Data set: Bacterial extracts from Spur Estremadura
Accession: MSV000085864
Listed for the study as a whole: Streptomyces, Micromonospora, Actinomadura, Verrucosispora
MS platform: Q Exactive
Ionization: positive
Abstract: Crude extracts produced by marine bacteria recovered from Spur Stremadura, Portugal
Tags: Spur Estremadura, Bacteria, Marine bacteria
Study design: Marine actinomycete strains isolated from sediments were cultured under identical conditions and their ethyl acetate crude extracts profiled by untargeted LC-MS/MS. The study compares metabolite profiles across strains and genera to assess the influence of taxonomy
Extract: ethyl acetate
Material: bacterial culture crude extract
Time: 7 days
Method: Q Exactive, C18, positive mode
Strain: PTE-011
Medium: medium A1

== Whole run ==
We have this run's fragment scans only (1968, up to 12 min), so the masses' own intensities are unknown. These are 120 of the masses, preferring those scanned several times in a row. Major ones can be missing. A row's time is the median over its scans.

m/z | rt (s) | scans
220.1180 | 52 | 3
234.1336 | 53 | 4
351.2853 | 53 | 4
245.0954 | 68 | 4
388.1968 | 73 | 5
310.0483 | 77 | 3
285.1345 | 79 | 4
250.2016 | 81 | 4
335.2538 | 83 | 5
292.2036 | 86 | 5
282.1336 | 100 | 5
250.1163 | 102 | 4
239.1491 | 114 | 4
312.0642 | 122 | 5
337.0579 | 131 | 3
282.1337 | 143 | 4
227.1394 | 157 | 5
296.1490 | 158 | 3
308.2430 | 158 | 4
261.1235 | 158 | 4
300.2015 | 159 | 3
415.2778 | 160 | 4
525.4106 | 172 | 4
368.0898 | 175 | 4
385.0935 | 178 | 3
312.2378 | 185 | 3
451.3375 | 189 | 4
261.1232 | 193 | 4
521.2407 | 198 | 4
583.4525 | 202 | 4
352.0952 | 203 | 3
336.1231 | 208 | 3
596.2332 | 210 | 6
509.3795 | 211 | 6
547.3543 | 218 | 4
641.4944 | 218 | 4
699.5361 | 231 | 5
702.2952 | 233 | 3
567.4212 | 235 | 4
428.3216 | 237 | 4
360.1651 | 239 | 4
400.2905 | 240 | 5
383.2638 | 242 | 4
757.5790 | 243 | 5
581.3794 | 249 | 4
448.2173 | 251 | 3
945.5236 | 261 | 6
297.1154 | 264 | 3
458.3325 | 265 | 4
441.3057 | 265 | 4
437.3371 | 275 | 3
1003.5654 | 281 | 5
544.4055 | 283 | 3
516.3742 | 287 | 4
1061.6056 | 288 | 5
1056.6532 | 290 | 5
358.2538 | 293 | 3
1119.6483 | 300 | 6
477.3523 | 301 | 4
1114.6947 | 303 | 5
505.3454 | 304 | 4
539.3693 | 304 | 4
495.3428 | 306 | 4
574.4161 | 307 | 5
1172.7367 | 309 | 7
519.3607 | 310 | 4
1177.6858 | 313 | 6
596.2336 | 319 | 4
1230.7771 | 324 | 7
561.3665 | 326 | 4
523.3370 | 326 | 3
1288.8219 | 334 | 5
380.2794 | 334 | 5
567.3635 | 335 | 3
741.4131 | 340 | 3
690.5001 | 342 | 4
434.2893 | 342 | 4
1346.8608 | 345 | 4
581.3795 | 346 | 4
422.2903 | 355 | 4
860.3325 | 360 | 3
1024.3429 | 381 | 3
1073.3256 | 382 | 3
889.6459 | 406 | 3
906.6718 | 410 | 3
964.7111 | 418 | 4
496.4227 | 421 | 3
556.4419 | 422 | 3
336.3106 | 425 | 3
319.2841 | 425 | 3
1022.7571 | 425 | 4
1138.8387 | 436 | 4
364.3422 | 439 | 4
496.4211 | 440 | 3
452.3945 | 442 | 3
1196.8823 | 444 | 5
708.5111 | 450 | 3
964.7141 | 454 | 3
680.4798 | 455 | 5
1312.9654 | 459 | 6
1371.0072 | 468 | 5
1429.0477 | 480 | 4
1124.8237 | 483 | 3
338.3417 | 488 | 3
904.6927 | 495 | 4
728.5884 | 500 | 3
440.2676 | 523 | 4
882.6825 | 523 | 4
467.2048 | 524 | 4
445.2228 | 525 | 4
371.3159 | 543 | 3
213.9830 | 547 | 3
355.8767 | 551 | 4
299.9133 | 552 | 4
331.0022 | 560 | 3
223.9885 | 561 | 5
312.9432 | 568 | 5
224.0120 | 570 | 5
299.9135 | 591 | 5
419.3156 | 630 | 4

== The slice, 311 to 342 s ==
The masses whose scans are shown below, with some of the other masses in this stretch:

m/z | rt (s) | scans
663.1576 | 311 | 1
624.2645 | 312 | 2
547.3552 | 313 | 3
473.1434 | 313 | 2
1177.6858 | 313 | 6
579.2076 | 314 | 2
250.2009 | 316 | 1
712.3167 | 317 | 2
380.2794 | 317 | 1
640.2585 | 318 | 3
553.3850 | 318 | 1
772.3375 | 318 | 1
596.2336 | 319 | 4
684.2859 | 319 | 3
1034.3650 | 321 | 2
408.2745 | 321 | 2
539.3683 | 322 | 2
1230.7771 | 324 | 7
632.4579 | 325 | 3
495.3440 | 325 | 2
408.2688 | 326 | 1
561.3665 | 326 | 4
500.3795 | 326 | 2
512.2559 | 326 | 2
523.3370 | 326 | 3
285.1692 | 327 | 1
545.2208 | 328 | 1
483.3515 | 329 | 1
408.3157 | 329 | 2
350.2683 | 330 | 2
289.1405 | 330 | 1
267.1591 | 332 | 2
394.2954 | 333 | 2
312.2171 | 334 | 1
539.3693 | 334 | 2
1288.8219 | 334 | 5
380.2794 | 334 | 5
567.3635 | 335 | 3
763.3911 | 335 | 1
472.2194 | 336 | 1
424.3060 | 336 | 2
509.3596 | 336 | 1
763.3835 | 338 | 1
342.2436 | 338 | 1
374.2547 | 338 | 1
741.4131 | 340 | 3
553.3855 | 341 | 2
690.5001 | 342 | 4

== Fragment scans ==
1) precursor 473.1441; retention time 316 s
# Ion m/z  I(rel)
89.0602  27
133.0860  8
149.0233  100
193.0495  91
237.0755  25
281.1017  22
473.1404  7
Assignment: Tentative composition C24H25O10+. Possibly formed in the source. Estimated probability 0.81.
Peak assignments:
- 473.1404: C24H25O10+ (precursor)
- 281.1017: C14H17O6+
- 237.0755: C12H13O5+
- 193.0495: C10H9O4+
- 149.0233: C8H5O3+
- 133.0860: C6H13O3+
- 89.0602: C4H9O2+

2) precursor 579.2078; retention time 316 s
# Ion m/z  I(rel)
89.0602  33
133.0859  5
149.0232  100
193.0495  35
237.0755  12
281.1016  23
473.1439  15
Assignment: Composition C28H35O13+; not identified further. Estimated probability 0.98.
Peak assignments:
- 473.1439: C24H25O10+
- 281.1016: C14H17O6+
- 237.0755: C12H13O5+
- 193.0495: C10H9O4+
- 149.0232: C8H5O3+
- 133.0859: C6H13O3+
- 89.0602: C4H9O2+

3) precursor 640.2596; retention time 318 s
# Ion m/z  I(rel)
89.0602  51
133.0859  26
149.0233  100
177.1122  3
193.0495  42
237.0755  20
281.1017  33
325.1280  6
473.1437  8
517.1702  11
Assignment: Ion C30H42NO14+, likely [M+NH4]+ of C30H38O14; structure open. Estimated probability 0.91. Likely class: Benzene and substituted derivatives.
Peak assignments:
- 325.1280: C16H21O7+
- 281.1017: C14H17O6+
- 237.0755: C12H13O5+
- 193.0495: C10H9O4+
- 149.0233: C8H5O3+
- 133.0859: C6H13O3+
- 89.0602: C4H9O2+

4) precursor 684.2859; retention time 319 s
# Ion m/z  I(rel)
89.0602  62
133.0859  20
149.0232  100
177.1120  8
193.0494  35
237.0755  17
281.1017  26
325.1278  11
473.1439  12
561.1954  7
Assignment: Ion C32H46NO15+, likely [M+NH4]+ of C32H42O15; structure open. Estimated probability 0.95.
Peak assignments:
- 325.1278: C16H21O7+
- 281.1017: C14H17O6+
- 237.0755: C12H13O5+
- 193.0494: C10H9O4+
- 177.1120: C8H17O4+
- 149.0232: C8H5O3+
- 133.0859: C6H13O3+
- 89.0602: C4H9O2+
Candidates for C32H42O15 [M+NH4]+, with the chance of each:
- 16% O=C(OCCOCCO)c1ccccc1C(=O)OCCOCCOC(=O)c1ccccc1C(=O)OCCOCCOCCOCCO (in silico)
- 84% something else

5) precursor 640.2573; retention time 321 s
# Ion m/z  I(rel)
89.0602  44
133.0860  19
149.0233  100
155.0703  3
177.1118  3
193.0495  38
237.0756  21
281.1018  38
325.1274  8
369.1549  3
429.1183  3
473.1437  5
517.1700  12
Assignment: Ion C30H42NO14+, likely [M+NH4]+ of C30H38O14; structure open. Estimated probability 0.91.
Peak assignments:
- 281.1018: C14H17O6+
- 237.0756: C12H13O5+
- 193.0495: C10H9O4+
- 149.0233: C8H5O3+
- 133.0860: C6H13O3+
- 89.0602: C4H9O2+

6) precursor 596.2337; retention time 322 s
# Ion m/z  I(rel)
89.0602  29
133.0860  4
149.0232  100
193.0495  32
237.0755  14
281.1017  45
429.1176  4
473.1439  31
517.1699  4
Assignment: Ion C28H38NO13+, likely [M+NH4]+ of C28H34O13; structure open. Estimated probability 0.99.
Peak assignments:
- 517.1699: C26H29O11+
- 281.1017: C14H17O6+
- 237.0755: C12H13O5+
- 193.0495: C10H9O4+
- 149.0232: C8H5O3+
- 89.0602: C4H9O2+
Candidates for C28H34O13 [M+NH4]+, with the chance of each:
- 14% O=C(OCCOCCO)c1ccccc1C(=O)OCCOCCOC(=O)c1ccccc1C(=O)OCCOCCO
- 86% something else

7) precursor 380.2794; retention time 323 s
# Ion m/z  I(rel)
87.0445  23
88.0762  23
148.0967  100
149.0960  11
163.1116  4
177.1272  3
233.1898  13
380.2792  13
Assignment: Composition C22H38NO4+; not identified further. Estimated probability 0.99.
Peak assignments:
- 380.2792: C22H38NO4+ (precursor)
- 233.1898: C16H25O+
- 163.1116: C11H15O+
- 149.0960: C10H13O+
- 148.0967: C6H14NO3+
- 88.0762: C4H10NO+
- 87.0445: C4H7O2+

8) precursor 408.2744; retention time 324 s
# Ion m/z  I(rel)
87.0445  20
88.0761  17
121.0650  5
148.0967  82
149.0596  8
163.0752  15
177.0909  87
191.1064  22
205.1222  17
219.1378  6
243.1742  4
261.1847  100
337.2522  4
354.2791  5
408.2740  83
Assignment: Tentative composition C23H38NO5+. Estimated probability 0.82.
Peak assignments:
- 408.2740: C23H38NO5+ (precursor)
- 261.1847: C17H25O2+
- 219.1378: C14H19O2+
- 205.1222: C13H17O2+
- 191.1064: C12H15O2+
- 177.0909: C11H13O2+
- 163.0752: C10H11O2+
- 149.0596: C9H9O2+
- 148.0967: C6H14NO3+
- 121.0650: C8H9O+
- 88.0761: C4H10NO+
- 87.0445: C4H7O2+

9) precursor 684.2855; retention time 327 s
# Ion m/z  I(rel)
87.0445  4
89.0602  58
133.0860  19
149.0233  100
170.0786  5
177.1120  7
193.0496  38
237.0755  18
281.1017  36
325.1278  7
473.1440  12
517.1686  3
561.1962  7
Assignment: Ion C32H46NO15+, likely [M+NH4]+ of C32H42O15; structure open. Estimated probability 0.95. Likely class: Benzene and substituted derivatives.
Peak assignments:
- 325.1278: C16H21O7+
- 281.1017: C14H17O6+
- 237.0755: C12H13O5+
- 193.0496: C10H9O4+
- 177.1120: C8H17O4+
- 149.0233: C8H5O3+
- 133.0860: C6H13O3+
- 89.0602: C4H9O2+
- 87.0445: C4H7O2+
Candidates for C32H42O15 [M+NH4]+, with the chance of each:
- 16% O=C(OCCOCCO)c1ccccc1C(=O)OCCOCCOC(=O)c1ccccc1C(=O)OCCOCCOCCOCCO (in silico)
- 84% something else

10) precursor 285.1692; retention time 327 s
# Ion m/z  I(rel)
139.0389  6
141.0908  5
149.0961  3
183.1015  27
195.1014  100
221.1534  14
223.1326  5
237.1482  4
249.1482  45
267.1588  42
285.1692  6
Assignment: Ion C15H25O5+, likely [M+H]+ of C15H24O5; structure open. Estimated probability 0.94.
Peak assignments:
- 285.1692: C15H25O5+ (precursor)
- 267.1588: C15H23O4+ (H2O lost)
- 249.1482: C15H21O3+ (2 H2O lost)
- 237.1482: C14H21O3+ (CH4O2 lost)
- 223.1326: C13H19O3+ (C2H6O2 lost)
- 221.1534: C14H21O2+ (CH2O2 + H2O lost)
- 195.1014: C11H15O3+ (C4H10O2 lost)
- 183.1015: C10H15O3+
- 141.0908: C8H13O2+
- 139.0389: C7H7O3+

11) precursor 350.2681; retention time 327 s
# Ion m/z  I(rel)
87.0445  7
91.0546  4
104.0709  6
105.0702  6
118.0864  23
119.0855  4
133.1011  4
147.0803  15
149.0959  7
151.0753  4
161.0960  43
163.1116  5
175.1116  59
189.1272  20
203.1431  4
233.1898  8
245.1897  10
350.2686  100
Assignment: Tentative composition C21H36NO3+. Estimated probability 0.88.
Peak assignments:
- 350.2686: C21H36NO3+ (precursor)
- 245.1897: C17H25O+
- 233.1898: C16H25O+
- 203.1431: C14H19O+
- 189.1272: C13H17O+
- 175.1116: C12H15O+
- 163.1116: C11H15O+
- 161.0960: C11H13O+
- 151.0753: C9H11O2+
- 149.0959: C10H13O+
- 147.0803: C10H11O+
- 133.1011: C10H13+
- 119.0855: C9H11+
- 118.0864: C5H12NO2+
- 105.0702: C8H9+
- 104.0709: C4H10NO2+
- 91.0546: C7H7+
- 87.0445: C4H7O2+

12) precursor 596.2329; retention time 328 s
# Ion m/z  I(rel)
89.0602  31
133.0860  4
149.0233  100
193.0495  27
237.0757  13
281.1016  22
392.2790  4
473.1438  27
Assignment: Ion C28H38NO13+, likely [M+NH4]+ of C28H34O13; structure open. Estimated probability 0.99.
Peak assignments:
- 281.1016: C14H17O6+
- 237.0757: C12H13O5+
- 193.0495: C10H9O4+
- 149.0233: C8H5O3+
- 89.0602: C4H9O2+
Candidates for C28H34O13 [M+NH4]+, with the chance of each:
- 14% O=C(OCCOCCO)c1ccccc1C(=O)OCCOCCOC(=O)c1ccccc1C(=O)OCCOCCO
- 86% something else

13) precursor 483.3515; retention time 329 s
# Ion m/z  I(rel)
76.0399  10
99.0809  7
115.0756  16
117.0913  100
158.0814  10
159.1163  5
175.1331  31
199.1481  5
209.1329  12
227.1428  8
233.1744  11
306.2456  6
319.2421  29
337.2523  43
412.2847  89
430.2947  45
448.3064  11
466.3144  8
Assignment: Low-mass fragments fit 158.0814 C7H12NO3+, 117.0913 C6H13O2+, 115.0756 C6H11O2+, 99.0809 C6H11O+, 76.0399 C2H6NO2+.

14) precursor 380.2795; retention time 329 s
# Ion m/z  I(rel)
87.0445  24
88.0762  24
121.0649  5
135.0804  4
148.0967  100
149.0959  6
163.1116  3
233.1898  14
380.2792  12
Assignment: Composition C22H38NO4+; not identified further. Estimated probability 0.99.
Peak assignments:
- 380.2792: C22H38NO4+ (precursor)
- 233.1898: C16H25O+
- 149.0959: C10H13O+
- 148.0967: C6H14NO3+
- 135.0804: C9H11O+
- 121.0649: C8H9O+
- 88.0762: C4H10NO+
- 87.0445: C4H7O2+

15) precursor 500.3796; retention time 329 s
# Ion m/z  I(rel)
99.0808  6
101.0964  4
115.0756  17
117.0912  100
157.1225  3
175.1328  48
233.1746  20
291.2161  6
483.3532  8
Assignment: [M+NH4]+ of C24H50O9, probably PPG (8), CC(O)COC(C)COC(C)COC(C)COC(C)COC(C)COC(C)COC(C)CO. Estimated probability 0.77. Likely class: Organooxygen compounds.
Peak assignments:
- 483.3532: C24H51O9+ (NH3 lost)
- 233.1746: C12H25O4+
- 175.1328: C9H19O3+
- 117.0912: C6H13O2+
- 115.0756: C6H11O2+
- 101.0964: C6H13O+
- 99.0808: C6H11O+
Candidates for C24H50O9 [M+NH4]+, with the chance of each:
- 77% PPG (8), CC(O)COC(C)COC(C)COC(C)COC(C)COC(C)COC(C)COC(C)CO
- 5% OCCCOCCCOCCCOCCCOCCCOCCCOCCCOCCCO
- 4% CC(O)COC(C)COC(C)COC(C)COCC(C)OCC(C)OCC(C)OCC(C)O
- 14% something else

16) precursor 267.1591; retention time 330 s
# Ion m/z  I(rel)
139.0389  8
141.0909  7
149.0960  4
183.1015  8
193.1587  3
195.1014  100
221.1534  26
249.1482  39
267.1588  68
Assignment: Composition C15H23O4+; not identified further. Estimated probability 0.99.
Peak assignments:
- 267.1588: C15H23O4+ (precursor)
- 249.1482: C15H21O3+ (H2O lost)
- 221.1534: C14H21O2+ (CH2O2 lost)
- 195.1014: C11H15O3+ (C4H8O lost)
- 183.1015: C10H15O3+ (C5H8O lost)
- 149.0960: C10H13O+
- 141.0909: C8H13O2+
- 139.0389: C7H7O3+

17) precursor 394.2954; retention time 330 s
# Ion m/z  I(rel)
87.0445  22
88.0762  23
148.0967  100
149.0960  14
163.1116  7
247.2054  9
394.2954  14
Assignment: Tentative composition C23H40NO4+. Estimated probability 0.86.
Peak assignments:
- 394.2954: C23H40NO4+ (precursor)
- 247.2054: C17H27O+
- 163.1116: C11H15O+
- 149.0960: C10H13O+
- 148.0967: C6H14NO3+
- 88.0762: C4H10NO+
- 87.0445: C4H7O2+

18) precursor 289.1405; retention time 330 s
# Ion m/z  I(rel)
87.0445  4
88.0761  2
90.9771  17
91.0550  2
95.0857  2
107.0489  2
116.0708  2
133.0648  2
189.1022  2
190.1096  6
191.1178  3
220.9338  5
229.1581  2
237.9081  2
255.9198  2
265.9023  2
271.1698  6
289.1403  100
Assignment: Composition C15H22NaO4+; not identified further. This ion alone may not settle the call.

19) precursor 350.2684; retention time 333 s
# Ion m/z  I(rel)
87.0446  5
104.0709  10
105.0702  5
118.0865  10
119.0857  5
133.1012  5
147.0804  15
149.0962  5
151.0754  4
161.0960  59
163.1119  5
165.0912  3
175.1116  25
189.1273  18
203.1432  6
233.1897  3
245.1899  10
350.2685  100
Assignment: Tentative composition C21H36NO3+. Estimated probability 0.88.
Peak assignments:
- 350.2685: C21H36NO3+ (precursor)
- 245.1899: C17H25O+
- 233.1897: C16H25O+
- 203.1432: C14H19O+
- 189.1273: C13H17O+
- 175.1116: C12H15O+
- 165.0912: C10H13O2+
- 163.1119: C11H15O+
- 161.0960: C11H13O+
- 151.0754: C9H11O2+
- 149.0962: C10H13O+
- 147.0804: C10H11O+
- 133.1012: C10H13+
- 119.0857: C9H11+
- 118.0865: C5H12NO2+
- 105.0702: C8H9+
- 104.0709: C4H10NO2+
- 87.0446: C4H7O2+

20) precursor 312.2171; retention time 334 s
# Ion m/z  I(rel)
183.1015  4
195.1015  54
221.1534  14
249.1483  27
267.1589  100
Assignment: Composition C17H30NO4+; not identified further. Estimated probability 0.97.
Peak assignments:
- 267.1589: C15H23O4+ (C2H7N lost)
- 249.1483: C15H21O3+
- 221.1534: C14H21O2+ (C3H9NO2 lost)
- 195.1015: C11H15O3+
- 183.1015: C10H15O3+

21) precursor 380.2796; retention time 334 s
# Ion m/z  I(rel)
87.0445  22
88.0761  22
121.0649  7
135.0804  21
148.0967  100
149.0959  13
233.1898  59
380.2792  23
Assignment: Composition C22H38NO4+; not identified further. Estimated probability 0.99.
Peak assignments:
- 380.2792: C22H38NO4+ (precursor)
- 233.1898: C16H25O+
- 149.0959: C10H13O+
- 148.0967: C6H14NO3+
- 135.0804: C9H11O+
- 121.0649: C8H9O+
- 88.0761: C4H10NO+
- 87.0445: C4H7O2+

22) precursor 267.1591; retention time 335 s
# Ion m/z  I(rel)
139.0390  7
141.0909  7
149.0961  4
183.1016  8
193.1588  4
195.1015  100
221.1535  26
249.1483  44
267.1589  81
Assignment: Composition C15H23O4+; not identified further. Estimated probability 0.99.
Peak assignments:
- 267.1589: C15H23O4+ (precursor)
- 249.1483: C15H21O3+ (H2O lost)
- 221.1535: C14H21O2+ (CH2O2 lost)
- 195.1015: C11H15O3+ (C4H8O lost)
- 193.1588: C13H21O+ (C2H2O3 lost)
- 183.1016: C10H15O3+ (C5H8O lost)
- 149.0961: C10H13O+
- 141.0909: C8H13O2+
- 139.0390: C7H7O3+

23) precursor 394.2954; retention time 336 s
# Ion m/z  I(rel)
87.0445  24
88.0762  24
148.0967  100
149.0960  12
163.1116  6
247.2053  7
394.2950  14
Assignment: Tentative composition C23H40NO4+. Estimated probability 0.86.
Peak assignments:
- 394.2950: C23H40NO4+ (precursor)
- 247.2053: C17H27O+
- 163.1116: C11H15O+
- 149.0960: C10H13O+
- 148.0967: C6H14NO3+
- 88.0762: C4H10NO+
- 87.0445: C4H7O2+

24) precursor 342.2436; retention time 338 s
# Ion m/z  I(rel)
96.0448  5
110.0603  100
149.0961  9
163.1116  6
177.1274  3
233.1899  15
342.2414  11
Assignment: Composition C22H32NO2+; not identified further. Estimated probability 0.99.
Peak assignments:
- 342.2414: C22H32NO2+ (precursor)
- 233.1899: C16H25O+
- 163.1116: C11H15O+
- 149.0961: C10H13O+
- 110.0603: C6H8NO+
- 96.0448: C5H6NO+

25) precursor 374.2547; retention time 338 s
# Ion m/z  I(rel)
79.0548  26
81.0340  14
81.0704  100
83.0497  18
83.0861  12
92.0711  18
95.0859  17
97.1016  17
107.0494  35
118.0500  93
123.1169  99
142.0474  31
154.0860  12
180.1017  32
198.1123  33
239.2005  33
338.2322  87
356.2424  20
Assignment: Tentative composition C19H36NO6+. Estimated probability 0.57.
Peak assignments:
- 338.2322: C19H32NO4+ (2 H2O lost)
- 239.2005: C15H27O2+
- 198.1123: C10H16NO3+
- 180.1017: C10H14NO2+
- 154.0860: C8H12NO2+
- 123.1169: C9H15+
- 118.0500: C4H8NO3+
- 107.0494: C7H7O+
- 97.1016: C7H13+
- 95.0859: C7H11+
- 92.0711: C3H10NO2+
- 83.0861: C6H11+
- 83.0497: C5H7O+
- 81.0704: C6H9+
- 81.0340: C5H5O+
- 79.0548: C6H7+

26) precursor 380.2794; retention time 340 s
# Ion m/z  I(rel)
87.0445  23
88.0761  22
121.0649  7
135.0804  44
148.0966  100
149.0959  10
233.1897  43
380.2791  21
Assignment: Composition C22H38NO4+; not identified further. Estimated probability 0.99.
Peak assignments:
- 380.2791: C22H38NO4+ (precursor)
- 233.1897: C16H25O+
- 149.0959: C10H13O+
- 148.0966: C6H14NO3+
- 135.0804: C9H11O+
- 121.0649: C8H9O+
- 88.0761: C4H10NO+
- 87.0445: C4H7O2+

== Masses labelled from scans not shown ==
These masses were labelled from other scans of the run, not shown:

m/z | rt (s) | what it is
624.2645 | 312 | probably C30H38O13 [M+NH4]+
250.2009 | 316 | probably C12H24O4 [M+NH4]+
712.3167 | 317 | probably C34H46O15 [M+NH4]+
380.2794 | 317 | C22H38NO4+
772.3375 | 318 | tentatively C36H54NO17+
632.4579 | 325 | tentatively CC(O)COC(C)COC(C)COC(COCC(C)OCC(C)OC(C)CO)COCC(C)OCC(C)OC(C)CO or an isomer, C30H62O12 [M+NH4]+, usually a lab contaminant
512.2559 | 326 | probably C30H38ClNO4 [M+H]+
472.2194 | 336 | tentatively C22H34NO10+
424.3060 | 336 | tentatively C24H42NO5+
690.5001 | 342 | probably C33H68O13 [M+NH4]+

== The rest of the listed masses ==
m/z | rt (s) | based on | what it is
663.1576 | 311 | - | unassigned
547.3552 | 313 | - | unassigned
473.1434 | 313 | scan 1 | tentatively C24H25O10+
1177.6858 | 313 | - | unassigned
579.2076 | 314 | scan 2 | C28H35O13+
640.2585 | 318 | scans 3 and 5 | probably C30H38O14 [M+NH4]+, in a PEG-type series, so probably a contaminant
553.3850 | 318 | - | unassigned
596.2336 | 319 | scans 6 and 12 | probably C28H34O13 [M+NH4]+, in a PEG-type series, so probably a contaminant
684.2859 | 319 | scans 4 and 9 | probably C32H42O15 [M+NH4]+, in a PEG-type series, so probably a contaminant
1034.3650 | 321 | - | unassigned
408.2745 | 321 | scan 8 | tentatively C23H38NO5+
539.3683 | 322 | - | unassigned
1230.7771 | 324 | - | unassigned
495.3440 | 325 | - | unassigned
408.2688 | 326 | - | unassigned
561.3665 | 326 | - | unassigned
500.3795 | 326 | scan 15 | likely PPG (8), C24H50O9 [M+NH4]+, usually a lab contaminant
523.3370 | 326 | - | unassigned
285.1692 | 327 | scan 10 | probably C15H24O5 [M+H]+
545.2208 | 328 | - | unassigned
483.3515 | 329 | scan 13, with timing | probably [M+H]+ of the molecule that gives 500.3795 (likely PPG (8)), usually a lab contaminant
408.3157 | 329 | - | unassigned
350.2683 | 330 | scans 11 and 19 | tentatively C21H36NO3+
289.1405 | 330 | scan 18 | probably C15H22NaO4+
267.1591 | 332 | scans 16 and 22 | C15H23O4+
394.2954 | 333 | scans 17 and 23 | tentatively C23H40NO4+
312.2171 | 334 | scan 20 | C17H30NO4+
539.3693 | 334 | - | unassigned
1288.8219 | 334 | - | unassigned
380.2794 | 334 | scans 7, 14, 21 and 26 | C22H38NO4+
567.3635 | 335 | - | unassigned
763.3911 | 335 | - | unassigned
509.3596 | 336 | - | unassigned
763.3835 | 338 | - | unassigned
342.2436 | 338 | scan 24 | C22H32NO2+
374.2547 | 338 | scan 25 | tentatively C19H36NO6+
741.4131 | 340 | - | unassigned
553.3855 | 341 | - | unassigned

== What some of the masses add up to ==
- At 326 s, 2 masses probably come from one molecule, likely PPG (8) (C24H50O9), usually a lab contaminant: 500.3795 [M+NH4]+ and 483.3515 [M+H]+.